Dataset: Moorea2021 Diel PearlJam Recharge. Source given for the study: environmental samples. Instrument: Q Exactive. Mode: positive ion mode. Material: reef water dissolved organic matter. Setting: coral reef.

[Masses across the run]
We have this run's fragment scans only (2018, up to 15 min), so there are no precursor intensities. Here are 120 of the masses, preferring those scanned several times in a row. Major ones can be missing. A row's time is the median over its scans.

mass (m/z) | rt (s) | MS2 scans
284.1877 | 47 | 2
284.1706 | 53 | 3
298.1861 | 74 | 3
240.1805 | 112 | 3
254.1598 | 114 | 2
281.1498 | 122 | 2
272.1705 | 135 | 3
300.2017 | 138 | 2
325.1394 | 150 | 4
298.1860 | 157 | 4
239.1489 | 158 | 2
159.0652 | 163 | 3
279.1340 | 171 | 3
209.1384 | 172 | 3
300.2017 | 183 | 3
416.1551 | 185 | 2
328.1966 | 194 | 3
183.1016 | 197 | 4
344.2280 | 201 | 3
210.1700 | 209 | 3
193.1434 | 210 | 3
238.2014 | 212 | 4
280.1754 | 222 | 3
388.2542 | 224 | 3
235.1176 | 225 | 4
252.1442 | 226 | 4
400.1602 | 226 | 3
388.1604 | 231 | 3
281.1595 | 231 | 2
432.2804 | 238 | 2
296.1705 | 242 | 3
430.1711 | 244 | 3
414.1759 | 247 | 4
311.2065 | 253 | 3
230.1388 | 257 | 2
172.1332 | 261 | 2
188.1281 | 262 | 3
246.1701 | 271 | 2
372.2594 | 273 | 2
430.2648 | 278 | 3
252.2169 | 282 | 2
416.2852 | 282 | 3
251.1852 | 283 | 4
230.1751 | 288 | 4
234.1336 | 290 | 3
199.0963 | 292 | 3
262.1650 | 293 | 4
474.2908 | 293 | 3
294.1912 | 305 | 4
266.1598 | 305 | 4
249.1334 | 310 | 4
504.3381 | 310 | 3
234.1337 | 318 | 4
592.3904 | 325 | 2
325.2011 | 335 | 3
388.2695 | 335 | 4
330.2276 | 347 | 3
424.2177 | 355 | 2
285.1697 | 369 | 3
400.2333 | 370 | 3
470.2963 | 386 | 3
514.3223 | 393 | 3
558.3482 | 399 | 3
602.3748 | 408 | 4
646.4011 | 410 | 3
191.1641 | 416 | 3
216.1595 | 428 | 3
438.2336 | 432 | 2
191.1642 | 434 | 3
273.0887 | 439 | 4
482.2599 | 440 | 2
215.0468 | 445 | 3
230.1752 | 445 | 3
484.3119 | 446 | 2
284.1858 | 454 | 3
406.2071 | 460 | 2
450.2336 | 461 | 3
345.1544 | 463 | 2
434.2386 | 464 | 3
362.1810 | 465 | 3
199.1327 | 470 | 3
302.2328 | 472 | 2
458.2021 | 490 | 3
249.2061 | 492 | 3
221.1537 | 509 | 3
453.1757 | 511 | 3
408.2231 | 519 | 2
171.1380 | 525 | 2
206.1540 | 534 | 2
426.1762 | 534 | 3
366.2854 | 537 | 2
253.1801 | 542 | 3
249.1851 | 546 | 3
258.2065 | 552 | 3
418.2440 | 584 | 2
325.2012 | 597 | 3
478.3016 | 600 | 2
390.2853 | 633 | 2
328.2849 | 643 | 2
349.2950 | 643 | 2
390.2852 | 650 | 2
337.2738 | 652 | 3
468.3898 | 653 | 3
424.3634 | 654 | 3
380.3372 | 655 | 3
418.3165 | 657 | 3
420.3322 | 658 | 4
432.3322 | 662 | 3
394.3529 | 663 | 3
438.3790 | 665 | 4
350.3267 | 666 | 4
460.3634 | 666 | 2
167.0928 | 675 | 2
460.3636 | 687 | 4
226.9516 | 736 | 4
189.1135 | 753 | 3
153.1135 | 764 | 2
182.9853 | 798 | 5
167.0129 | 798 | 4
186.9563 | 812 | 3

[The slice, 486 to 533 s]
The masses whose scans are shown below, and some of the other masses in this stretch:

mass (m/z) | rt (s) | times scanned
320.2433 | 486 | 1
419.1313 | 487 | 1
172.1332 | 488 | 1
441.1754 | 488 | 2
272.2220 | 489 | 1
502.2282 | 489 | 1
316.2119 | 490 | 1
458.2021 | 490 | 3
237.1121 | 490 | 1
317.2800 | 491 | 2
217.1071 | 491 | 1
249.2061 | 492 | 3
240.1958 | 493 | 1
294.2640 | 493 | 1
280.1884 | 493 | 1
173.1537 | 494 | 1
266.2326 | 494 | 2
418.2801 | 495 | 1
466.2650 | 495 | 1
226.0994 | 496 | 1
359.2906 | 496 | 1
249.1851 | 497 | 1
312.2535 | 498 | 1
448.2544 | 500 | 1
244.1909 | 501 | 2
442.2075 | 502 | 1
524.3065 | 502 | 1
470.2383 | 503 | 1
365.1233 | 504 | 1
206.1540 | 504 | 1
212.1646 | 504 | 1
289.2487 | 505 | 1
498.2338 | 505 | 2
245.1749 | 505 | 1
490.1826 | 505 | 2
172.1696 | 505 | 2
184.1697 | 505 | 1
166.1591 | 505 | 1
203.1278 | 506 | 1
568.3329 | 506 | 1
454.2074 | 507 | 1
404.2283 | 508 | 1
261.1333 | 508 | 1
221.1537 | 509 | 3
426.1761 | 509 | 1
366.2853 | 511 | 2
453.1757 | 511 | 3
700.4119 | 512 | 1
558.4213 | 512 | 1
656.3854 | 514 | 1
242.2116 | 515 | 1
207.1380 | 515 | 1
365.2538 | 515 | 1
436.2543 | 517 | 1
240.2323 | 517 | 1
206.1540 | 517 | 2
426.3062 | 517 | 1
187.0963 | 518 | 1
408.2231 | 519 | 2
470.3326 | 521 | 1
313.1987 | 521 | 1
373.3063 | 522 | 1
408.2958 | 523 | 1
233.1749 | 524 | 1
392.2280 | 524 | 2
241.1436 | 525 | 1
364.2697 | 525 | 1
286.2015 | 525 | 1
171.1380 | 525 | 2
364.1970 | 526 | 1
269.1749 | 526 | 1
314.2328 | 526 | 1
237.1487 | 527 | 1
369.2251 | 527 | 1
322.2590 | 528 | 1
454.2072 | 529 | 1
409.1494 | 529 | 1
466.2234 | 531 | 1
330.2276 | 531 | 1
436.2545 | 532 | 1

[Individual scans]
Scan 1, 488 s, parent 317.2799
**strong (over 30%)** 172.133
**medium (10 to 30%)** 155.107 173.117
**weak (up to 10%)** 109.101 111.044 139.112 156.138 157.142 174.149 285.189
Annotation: Ion formula probably C17H37N2O3+. This ion alone may not settle the call.
Assigned peaks:
  173.117 = C9H17O3+
  172.133 = C9H18NO2+
  155.107 = C9H15O2+
  109.101 = C8H13+

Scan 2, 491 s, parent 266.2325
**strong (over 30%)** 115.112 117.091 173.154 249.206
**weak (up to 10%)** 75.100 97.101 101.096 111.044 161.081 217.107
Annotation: [M+NH4]+ of C13H28O4, probably Tri(propylene glycol) butyl ether, CCCCOCC(C)OCC(C)OCC(C)O.
Candidates for C13H28O4 [M+NH4]+, with the chance of each:
  Tri(propylene glycol) butyl ether, CCCCOCC(C)OCC(C)OCC(C)O 0.70
  3-[3-(3-butoxypropoxy)propoxy]propan-1-ol, CCCCOCCCOCCCOCCCO 0.08
  none of these 0.22
Assigned peaks:
  249.206 = C13H29O4+ (NH3 lost)
  173.154 = C10H21O2+
  117.091 = C6H13O2+
  115.112 = C7H15O+
  101.096 = C6H13O+
  97.101 = C7H13+

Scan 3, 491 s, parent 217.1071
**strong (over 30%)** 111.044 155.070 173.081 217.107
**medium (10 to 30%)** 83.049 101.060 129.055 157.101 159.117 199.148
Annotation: C10H17O5+; most likely C10H16O5 as [M+H]+. No structure assigned.
Candidates, with the chance of each:
  Lactone G (AA-DEG), O=C1CCCCC(=O)OCCOCCO1 as [M+H]+ 0.29
  bis(2-hydroxyethyl) hexanedioate, O=C(CCCCC(=O)OCCO)OCCO as [M+H-H2O]+ 0.05
  none of these 0.66
Assigned peaks:
  217.107 = C10H17O5+ precursor
  173.081 = C8H13O4+ (C2H4O lost)
  155.070 = C8H11O3+ (C2H6O2 lost)
  129.055 = C6H9O3+ (C4H8O2 lost)
  111.044 = C6H7O2+
  101.060 = C5H9O2+
  83.049 = C5H7O+

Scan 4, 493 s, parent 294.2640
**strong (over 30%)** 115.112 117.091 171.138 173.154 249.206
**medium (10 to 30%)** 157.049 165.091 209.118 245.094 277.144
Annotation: C15H36NO4+; most likely C15H32O4 as [M+NH4]+. No structure assigned.
Candidates for C15H32O4 [M+NH4]+, with the chance of each:
  1-[2-[2-(2-ethoxypropoxy)propoxy]propoxy]butane, CCCCOCC(C)OCC(C)OCC(C)OCC 0.11
  none of these 0.89
Assigned peaks:
  249.206 = C13H29O4+ (C2H7N lost)
  117.091 = C6H13O2+
  115.112 = C7H15O+

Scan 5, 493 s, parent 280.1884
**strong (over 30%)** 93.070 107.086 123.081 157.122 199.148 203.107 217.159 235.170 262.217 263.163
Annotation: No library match. No confident formula. Small ions: 157.122 C9H17O2+.

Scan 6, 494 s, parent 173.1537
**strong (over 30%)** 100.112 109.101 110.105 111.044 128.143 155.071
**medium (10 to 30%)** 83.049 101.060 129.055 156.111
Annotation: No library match. No confident formula. Small ions: 128.143 C8H18N+, 101.060 C5H9O2+, 100.112 C6H14N+.

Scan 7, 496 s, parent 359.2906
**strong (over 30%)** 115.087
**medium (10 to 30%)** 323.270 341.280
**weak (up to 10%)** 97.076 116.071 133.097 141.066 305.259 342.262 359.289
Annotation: Likely 3-hydroxytetradecanoyl ornithine, CCCCCCCCCCCC(O)CC(=O)NC(CCCN)C(=O)O or a close isomer (C19H38N2O4, [M+H]+).
Assigned peaks:
  359.289 = C19H39N2O4+ precursor
  341.280 = C19H37N2O3+ (H2O lost)
  323.270 = C19H35N2O2+ (2 H2O lost)
  305.259 = C19H33N2O+ (3 H2O lost)
  116.071 = C5H10NO2+
  115.087 = C5H11N2O+

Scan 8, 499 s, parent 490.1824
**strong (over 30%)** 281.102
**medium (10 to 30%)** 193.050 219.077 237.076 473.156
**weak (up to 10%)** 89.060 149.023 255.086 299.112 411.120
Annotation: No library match. Formula candidates: C23H28N3O9+, score 0.82; C24H32N3O4S2+, score 0.15. If C23H28N3O9+: peaks explained: 473.156 C23H25N2O9+, 281.102 C14H17O6+, 237.076 C12H13O5+, 219.077 C11H11N2O3+, 193.050 C10H9O4+, 149.023 C8H5O3+. Neutral losses: NH3 to 473.156.

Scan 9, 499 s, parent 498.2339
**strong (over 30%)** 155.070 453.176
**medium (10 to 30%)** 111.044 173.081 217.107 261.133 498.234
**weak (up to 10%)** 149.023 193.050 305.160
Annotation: Ion formula probably C24H36NO10+. This scan alone may not settle the call.
Assigned peaks:
  498.234 = C24H36NO10+ precursor
  453.176 = C22H29O10+ (C2H7N lost)
  305.160 = C14H25O7+
  261.133 = C12H21O6+
  217.107 = C10H17O5+
  193.050 = C10H9O4+
  173.081 = C8H13O4+
  155.070 = C8H11O3+
  149.023 = C8H5O3+
  111.044 = C6H7O2+

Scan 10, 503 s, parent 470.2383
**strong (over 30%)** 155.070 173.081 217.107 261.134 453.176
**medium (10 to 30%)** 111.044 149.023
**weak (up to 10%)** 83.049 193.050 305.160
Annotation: Ion formula probably C23H36NO9+.
Assigned peaks:
  305.160 = C14H25O7+
  261.134 = C12H21O6+
  217.107 = C10H17O5+
  193.050 = C10H9O4+
  173.081 = C8H13O4+
  155.070 = C8H11O3+
  149.023 = C8H5O3+
  111.044 = C6H7O2+
  83.049 = C5H7O+

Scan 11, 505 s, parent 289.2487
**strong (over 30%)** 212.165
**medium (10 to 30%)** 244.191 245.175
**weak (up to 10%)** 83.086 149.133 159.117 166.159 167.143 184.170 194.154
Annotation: Ion formula probably C15H33N2O3+.
Assigned peaks:
  244.191 = C13H26NO3+ (C2H7N lost)
  212.165 = C12H22NO2+
  194.154 = C12H20NO+
  149.133 = C11H17+

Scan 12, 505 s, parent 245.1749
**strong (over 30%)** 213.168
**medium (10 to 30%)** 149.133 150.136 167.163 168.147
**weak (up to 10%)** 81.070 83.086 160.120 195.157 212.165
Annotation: Ion formula probably C13H25O4+. Some main peaks are unassigned, so the spectrum may be mixed.

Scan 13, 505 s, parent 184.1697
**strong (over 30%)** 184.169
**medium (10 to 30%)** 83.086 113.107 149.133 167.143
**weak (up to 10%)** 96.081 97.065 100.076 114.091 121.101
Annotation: Composition C11H22NO+; not identified further.
Candidates for C11H23NO2 [M+H-H2O]+, with the chance of each:
  3-hydroxyundecanamide, CCCCCCCCC(O)CC(N)=O 0.05
  none of these 0.95
Assigned peaks:
  184.169 = C11H22NO+ precursor
  167.143 = C11H19O+ (NH3 lost)
  149.133 = C11H17+ (H2O + NH3 lost)
  121.101 = C9H13+
  114.091 = C6H12NO+ (C5H10 lost)
  100.076 = C5H10NO+ (C6H12 lost)
  97.065 = C6H9O+ (C5H13N lost)
  96.081 = C6H10N+ (C5H12O lost)
  83.086 = C6H11+

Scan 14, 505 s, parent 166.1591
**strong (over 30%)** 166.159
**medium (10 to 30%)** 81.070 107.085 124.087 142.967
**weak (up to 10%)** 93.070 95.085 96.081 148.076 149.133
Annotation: Composition C11H20N+; not identified further. May be an in-source fragment.
Assigned peaks:
  166.159 = C11H20N+ precursor
  149.133 = C11H17+ (NH3 lost)
  107.085 = C8H11+ (C3H9N lost)
  96.081 = C6H10N+ (C5H10 lost)
  95.085 = C7H11+ (C4H9N lost)
  93.070 = C7H9+ (C4H11N lost)
  81.070 = C6H9+ (C5H11N lost)

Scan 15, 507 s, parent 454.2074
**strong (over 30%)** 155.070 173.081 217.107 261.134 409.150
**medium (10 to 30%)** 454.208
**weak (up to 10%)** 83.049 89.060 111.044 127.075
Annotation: Ion formula probably C22H32NO9+. This ion alone may not settle the call.
Assigned peaks:
  454.208 = C22H32NO9+ precursor
  409.150 = C20H25O9+ (C2H7N lost)
  261.134 = C12H21O6+
  217.107 = C10H17O5+
  173.081 = C8H13O4+
  155.070 = C8H11O3+
  111.044 = C6H7O2+
  89.060 = C4H9O2+
  83.049 = C5H7O+

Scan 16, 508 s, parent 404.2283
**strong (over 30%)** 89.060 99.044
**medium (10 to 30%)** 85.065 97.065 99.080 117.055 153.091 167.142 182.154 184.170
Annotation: Ion formula probably C19H34NO8+. This ion alone may not settle the call.
Assigned peaks:
  184.170 = C11H22NO+
  182.154 = C11H20NO+
  167.142 = C11H19O+
  153.091 = C9H13O2+
  117.055 = C5H9O3+
  99.080 = C6H11O+
  99.044 = C5H7O2+
  97.065 = C6H9O+
  89.060 = C4H9O2+
  85.065 = C5H9O+

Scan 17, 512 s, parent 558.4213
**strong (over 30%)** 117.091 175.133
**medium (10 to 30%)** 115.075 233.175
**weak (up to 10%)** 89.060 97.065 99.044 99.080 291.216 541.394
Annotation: [M+NH4]+ of C27H56O10; best candidate, uncertain: PPG (9), CC(O)COC(C)COC(C)COC(C)COC(C)COC(C)COC(C)COC(C)COC(C)CO. Likely class: Organooxygen compounds.
Candidates for C27H56O10 [M+NH4]+, with the chance of each:
  PPG (9), CC(O)COC(C)COC(C)COC(C)COC(C)COC(C)COC(C)COC(C)COC(C)CO 0.66
  none of these 0.34
Assigned peaks:
  291.216 = C15H31O5+
  233.175 = C12H25O4+
  175.133 = C9H19O3+
  117.091 = C6H13O2+
  115.075 = C6H11O2+
  89.060 = C4H9O2+

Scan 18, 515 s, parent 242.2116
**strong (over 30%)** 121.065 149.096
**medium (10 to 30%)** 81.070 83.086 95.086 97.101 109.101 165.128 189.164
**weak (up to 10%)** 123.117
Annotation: Composition C14H28NO2+; not identified further.
Assigned peaks:
  189.164 = C14H21+ (2 H2O + NH3 lost)
  165.128 = C11H17O+
  123.117 = C9H15+
  121.065 = C8H9O+
  109.101 = C8H13+
  97.101 = C7H13+
  95.086 = C7H11+
  83.086 = C6H11+
  81.070 = C6H9+

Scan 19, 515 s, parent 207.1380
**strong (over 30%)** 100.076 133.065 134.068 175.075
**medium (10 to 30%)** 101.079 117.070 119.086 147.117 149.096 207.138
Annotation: C13H19O2+; most likely C13H18O2 as [M+H]+. No structure assigned.

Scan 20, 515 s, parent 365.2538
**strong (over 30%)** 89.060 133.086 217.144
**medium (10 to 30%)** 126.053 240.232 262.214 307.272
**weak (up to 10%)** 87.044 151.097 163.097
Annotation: C18H37O7+; most likely C18H36O7 as [M+H]+. No structure assigned.
Assigned peaks:
  217.144 = C11H21O4+
  163.097 = C7H15O4+
  151.097 = C6H15O4+
  133.086 = C6H13O3+
  89.060 = C4H9O2+
  87.044 = C4H7O2+

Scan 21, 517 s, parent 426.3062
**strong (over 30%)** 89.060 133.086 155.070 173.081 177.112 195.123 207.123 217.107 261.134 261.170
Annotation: C20H44NO8+; most likely C20H40O8 as [M+NH4]+. No structure assigned.
Assigned peaks:
  217.107 = C10H17O5+
  207.123 = C9H19O5+
  195.123 = C8H19O5+
  177.112 = C8H17O4+
  173.081 = C8H13O4+
  155.070 = C8H11O3+
  133.086 = C6H13O3+
  89.060 = C4H9O2+

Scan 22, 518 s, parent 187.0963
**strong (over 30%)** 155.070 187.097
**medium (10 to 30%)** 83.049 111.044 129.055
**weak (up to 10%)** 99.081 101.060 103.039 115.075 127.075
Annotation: C9H15O4+; most likely C9H14O4 as [M+H]+. No structure assigned.
Assigned peaks:
  187.097 = C9H15O4+ precursor
  155.070 = C8H11O3+ (CH4O lost)
  129.055 = C6H9O3+ (C3H6O lost)
  127.075 = C7H11O2+ (C2H4O2 lost)
  115.075 = C6H11O2+ (C3H4O2 lost)
  111.044 = C6H7O2+ (C3H8O2 lost)
  103.039 = C4H7O3+ (C5H8O lost)
  101.060 = C5H9O2+ (C4H6O2 lost)
  99.081 = C6H11O+ (C3H4O3 lost)
  83.049 = C5H7O+

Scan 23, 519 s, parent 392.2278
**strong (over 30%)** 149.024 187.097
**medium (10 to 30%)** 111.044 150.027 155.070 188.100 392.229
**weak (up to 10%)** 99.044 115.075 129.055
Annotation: C18H34NO8+; most likely C18H30O8 as [M+NH4]+. No structure assigned. Likely class: Carboxylic acids and derivatives. This scan alone may not settle the call.
Candidates for C18H30O8 [M+NH4]+, with the chance of each:
  CC(C)(COC(=O)CCCCCC(=O)O)COC(=O)CCCCC(=O)O (in silico) 0.12
  none of these 0.88
Assigned peaks:
  392.229 = C18H34NO8+ precursor
  187.097 = C9H15O4+
  155.070 = C8H11O3+
  149.024 = C8H5O3+
  129.055 = C6H9O3+
  115.075 = C6H11O2+
  111.044 = C6H7O2+
  99.044 = C5H7O2+

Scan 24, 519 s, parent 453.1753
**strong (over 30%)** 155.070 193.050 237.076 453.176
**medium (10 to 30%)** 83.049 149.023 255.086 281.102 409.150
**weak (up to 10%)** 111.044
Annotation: Ion formula probably C22H29O10+.
Assigned peaks:
  453.176 = C22H29O10+ precursor
  409.150 = C20H25O9+ (C2H4O lost)
  281.102 = C14H17O6+
  255.086 = C12H15O6+
  237.076 = C12H13O5+
  193.050 = C10H9O4+
  155.070 = C8H11O3+
  149.023 = C8H5O3+
  111.044 = C6H7O2+
  83.049 = C5H7O+

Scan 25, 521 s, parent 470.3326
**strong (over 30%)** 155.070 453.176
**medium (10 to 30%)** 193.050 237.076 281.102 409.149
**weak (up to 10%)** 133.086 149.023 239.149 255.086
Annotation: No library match. No confident formula. Small ions: 155.070 C8H11O3+, 133.086 C6H13O3+.

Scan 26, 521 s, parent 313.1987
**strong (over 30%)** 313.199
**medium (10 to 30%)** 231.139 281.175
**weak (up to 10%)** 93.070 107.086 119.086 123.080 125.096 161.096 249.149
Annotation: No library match. No confident formula. Small ions: 119.086 C9H11+, 107.086 C8H11+, 93.070 C7H9+.

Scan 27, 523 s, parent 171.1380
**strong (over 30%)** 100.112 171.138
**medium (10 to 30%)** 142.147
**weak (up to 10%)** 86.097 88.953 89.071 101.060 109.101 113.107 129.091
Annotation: C10H19O2+; most likely C10H18O2 as [M+H]+. No structure assigned.

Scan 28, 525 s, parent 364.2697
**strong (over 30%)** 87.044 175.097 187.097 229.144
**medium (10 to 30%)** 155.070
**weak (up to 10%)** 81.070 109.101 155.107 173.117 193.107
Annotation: C18H38NO6+; most likely C18H34O6 as [M+NH4]+. No structure assigned.
Assigned peaks:
  193.107 = C8H17O5+
  187.097 = C9H15O4+
  175.097 = C8H15O4+
  173.117 = C9H17O3+
  155.107 = C9H15O2+
  155.070 = C8H11O3+
  109.101 = C8H13+
  87.044 = C4H7O2+
  81.070 = C6H9+

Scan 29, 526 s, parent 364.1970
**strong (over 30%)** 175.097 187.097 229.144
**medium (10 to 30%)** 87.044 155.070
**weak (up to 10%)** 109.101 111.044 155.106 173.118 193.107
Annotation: Ion formula probably C16H30NO8+. This ion alone may not settle the call.
Assigned peaks:
  229.144 = C12H21O4+
  193.107 = C8H17O5+
  187.097 = C9H15O4+
  175.097 = C8H15O4+
  173.118 = C9H17O3+
  155.106 = C9H15O2+
  155.070 = C8H11O3+
  111.044 = C6H7O2+
  109.101 = C8H13+
  87.044 = C4H7O2+

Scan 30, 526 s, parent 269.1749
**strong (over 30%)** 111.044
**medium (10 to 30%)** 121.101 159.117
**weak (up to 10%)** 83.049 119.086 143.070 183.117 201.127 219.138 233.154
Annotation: C15H25O4+; most likely C15H24O4 as [M+H]+. No structure assigned.
Assigned peaks:
  233.154 = C15H21O2+ (2 H2O lost)
  219.138 = C14H19O2+
  201.127 = C14H17O+
  183.117 = C14H15+
  159.117 = C12H15+
  143.070 = C7H11O3+
  121.101 = C9H13+
  119.086 = C9H11+
  111.044 = C6H7O2+
  83.049 = C5H7O+

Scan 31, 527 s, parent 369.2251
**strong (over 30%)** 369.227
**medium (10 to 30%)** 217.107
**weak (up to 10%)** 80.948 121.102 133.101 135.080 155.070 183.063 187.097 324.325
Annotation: Elutes with scan 28, and together they fit one molecule, C18H34O6, as [M+NH4]+ there and [M+Na]+ here. The ion is then C18H34NaO6+.
Candidates for C18H34O6 [M+Na]+, with the chance of each:
  Sorbitan monolaurate, CCCCCCCCCCCC(=O)OCC(O)C1OCC(O)C1O 0.31
  none of these 0.69
Assigned peaks:
  369.227 = C18H34NaO6+ precursor
  217.107 = C10H17O5+
  187.097 = C9H15O4+
  183.063 = C7H12NaO4+
  155.070 = C8H11O3+
  135.080 = C9H11O+
  133.101 = C10H13+
  121.102 = C9H13+

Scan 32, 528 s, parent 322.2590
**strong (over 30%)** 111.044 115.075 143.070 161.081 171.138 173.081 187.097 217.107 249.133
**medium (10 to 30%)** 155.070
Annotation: C16H36NO5+; most likely C16H32O5 as [M+NH4]+. No structure assigned. This scan alone may not settle the call.
Candidates for C16H32O5 [M+NH4]+, with the chance of each:
  2-[2-(2-ethoxyethoxy)ethoxy]ethyl octanoate, CCCCCCCC(=O)OCCOCCOCCOCC 0.22
  none of these 0.78
Assigned peaks:
  173.081 = C8H13O4+
  171.138 = C10H19O2+
  161.081 = C7H13O4+
  155.070 = C8H11O3+
  143.070 = C7H11O3+
  115.075 = C6H11O2+
  111.044 = C6H7O2+

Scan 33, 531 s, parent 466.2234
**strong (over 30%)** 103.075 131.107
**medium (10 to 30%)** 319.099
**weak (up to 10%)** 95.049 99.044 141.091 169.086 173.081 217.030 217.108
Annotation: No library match. No confident formula. Small ions: 141.091 C8H13O2+, 131.107 C7H15O2+, 103.075 C5H11O2+.

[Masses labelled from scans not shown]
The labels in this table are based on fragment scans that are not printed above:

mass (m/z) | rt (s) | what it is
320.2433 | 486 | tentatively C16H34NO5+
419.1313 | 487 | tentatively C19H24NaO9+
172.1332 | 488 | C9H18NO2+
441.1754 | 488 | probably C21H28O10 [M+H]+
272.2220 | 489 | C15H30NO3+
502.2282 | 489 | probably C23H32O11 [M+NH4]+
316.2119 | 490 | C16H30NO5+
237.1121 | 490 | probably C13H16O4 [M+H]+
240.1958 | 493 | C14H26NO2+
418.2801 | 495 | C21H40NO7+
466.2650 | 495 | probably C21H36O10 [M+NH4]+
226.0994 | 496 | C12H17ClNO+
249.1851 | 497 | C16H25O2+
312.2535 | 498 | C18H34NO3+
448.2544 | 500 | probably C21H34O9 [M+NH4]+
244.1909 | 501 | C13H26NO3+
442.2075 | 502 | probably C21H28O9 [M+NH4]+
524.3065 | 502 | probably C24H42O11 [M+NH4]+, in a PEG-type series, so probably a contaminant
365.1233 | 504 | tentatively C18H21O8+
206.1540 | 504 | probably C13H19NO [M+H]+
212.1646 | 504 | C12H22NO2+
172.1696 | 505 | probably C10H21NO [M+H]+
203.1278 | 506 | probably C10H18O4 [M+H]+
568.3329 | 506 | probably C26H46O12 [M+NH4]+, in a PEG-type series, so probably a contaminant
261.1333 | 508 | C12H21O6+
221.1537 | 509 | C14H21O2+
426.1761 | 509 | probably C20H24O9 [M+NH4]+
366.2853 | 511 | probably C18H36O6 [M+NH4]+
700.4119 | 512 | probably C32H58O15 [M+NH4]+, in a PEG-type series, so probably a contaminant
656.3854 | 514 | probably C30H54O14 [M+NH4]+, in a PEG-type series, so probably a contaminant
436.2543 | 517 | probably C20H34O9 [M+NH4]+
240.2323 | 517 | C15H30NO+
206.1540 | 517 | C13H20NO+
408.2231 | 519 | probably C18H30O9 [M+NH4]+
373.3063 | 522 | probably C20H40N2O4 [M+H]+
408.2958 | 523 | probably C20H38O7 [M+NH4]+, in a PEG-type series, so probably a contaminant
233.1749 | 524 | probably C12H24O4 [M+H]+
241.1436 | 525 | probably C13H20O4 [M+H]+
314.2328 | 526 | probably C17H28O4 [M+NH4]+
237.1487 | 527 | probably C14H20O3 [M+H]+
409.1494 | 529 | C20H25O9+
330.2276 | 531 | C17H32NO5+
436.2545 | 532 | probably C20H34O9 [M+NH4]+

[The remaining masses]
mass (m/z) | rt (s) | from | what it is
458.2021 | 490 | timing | probably [M+NH4]+ of the molecule that gives 441.1754 (C21H28O10)
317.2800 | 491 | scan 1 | tentatively C17H37N2O3+
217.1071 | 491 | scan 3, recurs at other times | probably C10H16O5 [M+H]+ (perhaps background, or a peak's tail)
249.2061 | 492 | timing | probably [M+H]+ of the molecule that gives 266.2326 (likely Tri(propylene glycol) butyl ether), usually a lab contaminant
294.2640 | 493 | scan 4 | probably C15H32O4 [M+NH4]+
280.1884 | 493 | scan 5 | not assigned
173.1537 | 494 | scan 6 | not assigned
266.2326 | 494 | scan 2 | likely Tri(propylene glycol) butyl ether, C13H28O4 [M+NH4]+, usually a lab contaminant
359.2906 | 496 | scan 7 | likely 3-hydroxytetradecanoyl ornithine or an isomer, C19H38N2O4 [M+H]+
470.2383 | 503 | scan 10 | tentatively C23H36NO9+
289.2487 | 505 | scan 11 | tentatively C15H33N2O3+
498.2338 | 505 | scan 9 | tentatively C24H36NO10+
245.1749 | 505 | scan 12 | tentatively C13H25O4+ (the spectrum may be mixed)
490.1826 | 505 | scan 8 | not assigned
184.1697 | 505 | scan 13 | C11H22NO+
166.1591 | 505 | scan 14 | C11H20N+
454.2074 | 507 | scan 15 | tentatively C22H32NO9+
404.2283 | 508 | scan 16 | tentatively C19H34NO8+
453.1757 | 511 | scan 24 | tentatively C22H29O10+
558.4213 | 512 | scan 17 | tentatively PPG (9), C27H56O10 [M+NH4]+, usually a lab contaminant
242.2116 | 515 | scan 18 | C14H28NO2+
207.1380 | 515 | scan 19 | probably C13H18O2 [M+H]+
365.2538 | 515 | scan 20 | probably C18H36O7 [M+H]+
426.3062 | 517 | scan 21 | probably C20H40O8 [M+NH4]+
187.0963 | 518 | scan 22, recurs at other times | probably C9H14O4 [M+H]+ (perhaps background, or a peak's tail)
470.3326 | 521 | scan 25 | not assigned
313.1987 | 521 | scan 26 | not assigned
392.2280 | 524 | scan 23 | probably C18H30O8 [M+NH4]+
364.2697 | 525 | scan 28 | probably C18H34O6 [M+NH4]+, in a PEG-type series, so probably a contaminant
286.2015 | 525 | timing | probably [M+NH4]+ of the molecule that gives 269.1749 (C15H24O4)
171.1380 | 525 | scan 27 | probably C10H18O2 [M+H]+
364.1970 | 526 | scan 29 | tentatively C16H30NO8+
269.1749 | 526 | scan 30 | probably C15H24O4 [M+H]+
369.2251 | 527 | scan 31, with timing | probably [M+Na]+ of the molecule that gives 364.2697 (C18H34O6), in a PEG-type series, so probably a contaminant
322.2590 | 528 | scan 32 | probably C16H32O5 [M+NH4]+
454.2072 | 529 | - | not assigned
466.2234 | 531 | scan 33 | not assigned

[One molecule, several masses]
- At 488 s, 2 masses probably come from one molecule, C21H28O10: 441.1754 [M+H]+ and 458.2021 [M+NH4]+.
- At 494 s, 2 masses probably come from one molecule, likely Tri(propylene glycol) butyl ether (C13H28O4), usually a lab contaminant: 266.2326 [M+NH4]+ and 249.2061 [M+H]+.
- At 525 s, 2 masses probably come from one molecule, C18H34O6, in a PEG-type series, so probably a contaminant: 364.2697 [M+NH4]+ and 369.2251 [M+Na]+.
- At 526 s, 2 masses probably come from one molecule, C15H24O4: 269.1749 [M+H]+ and 286.2015 [M+NH4]+.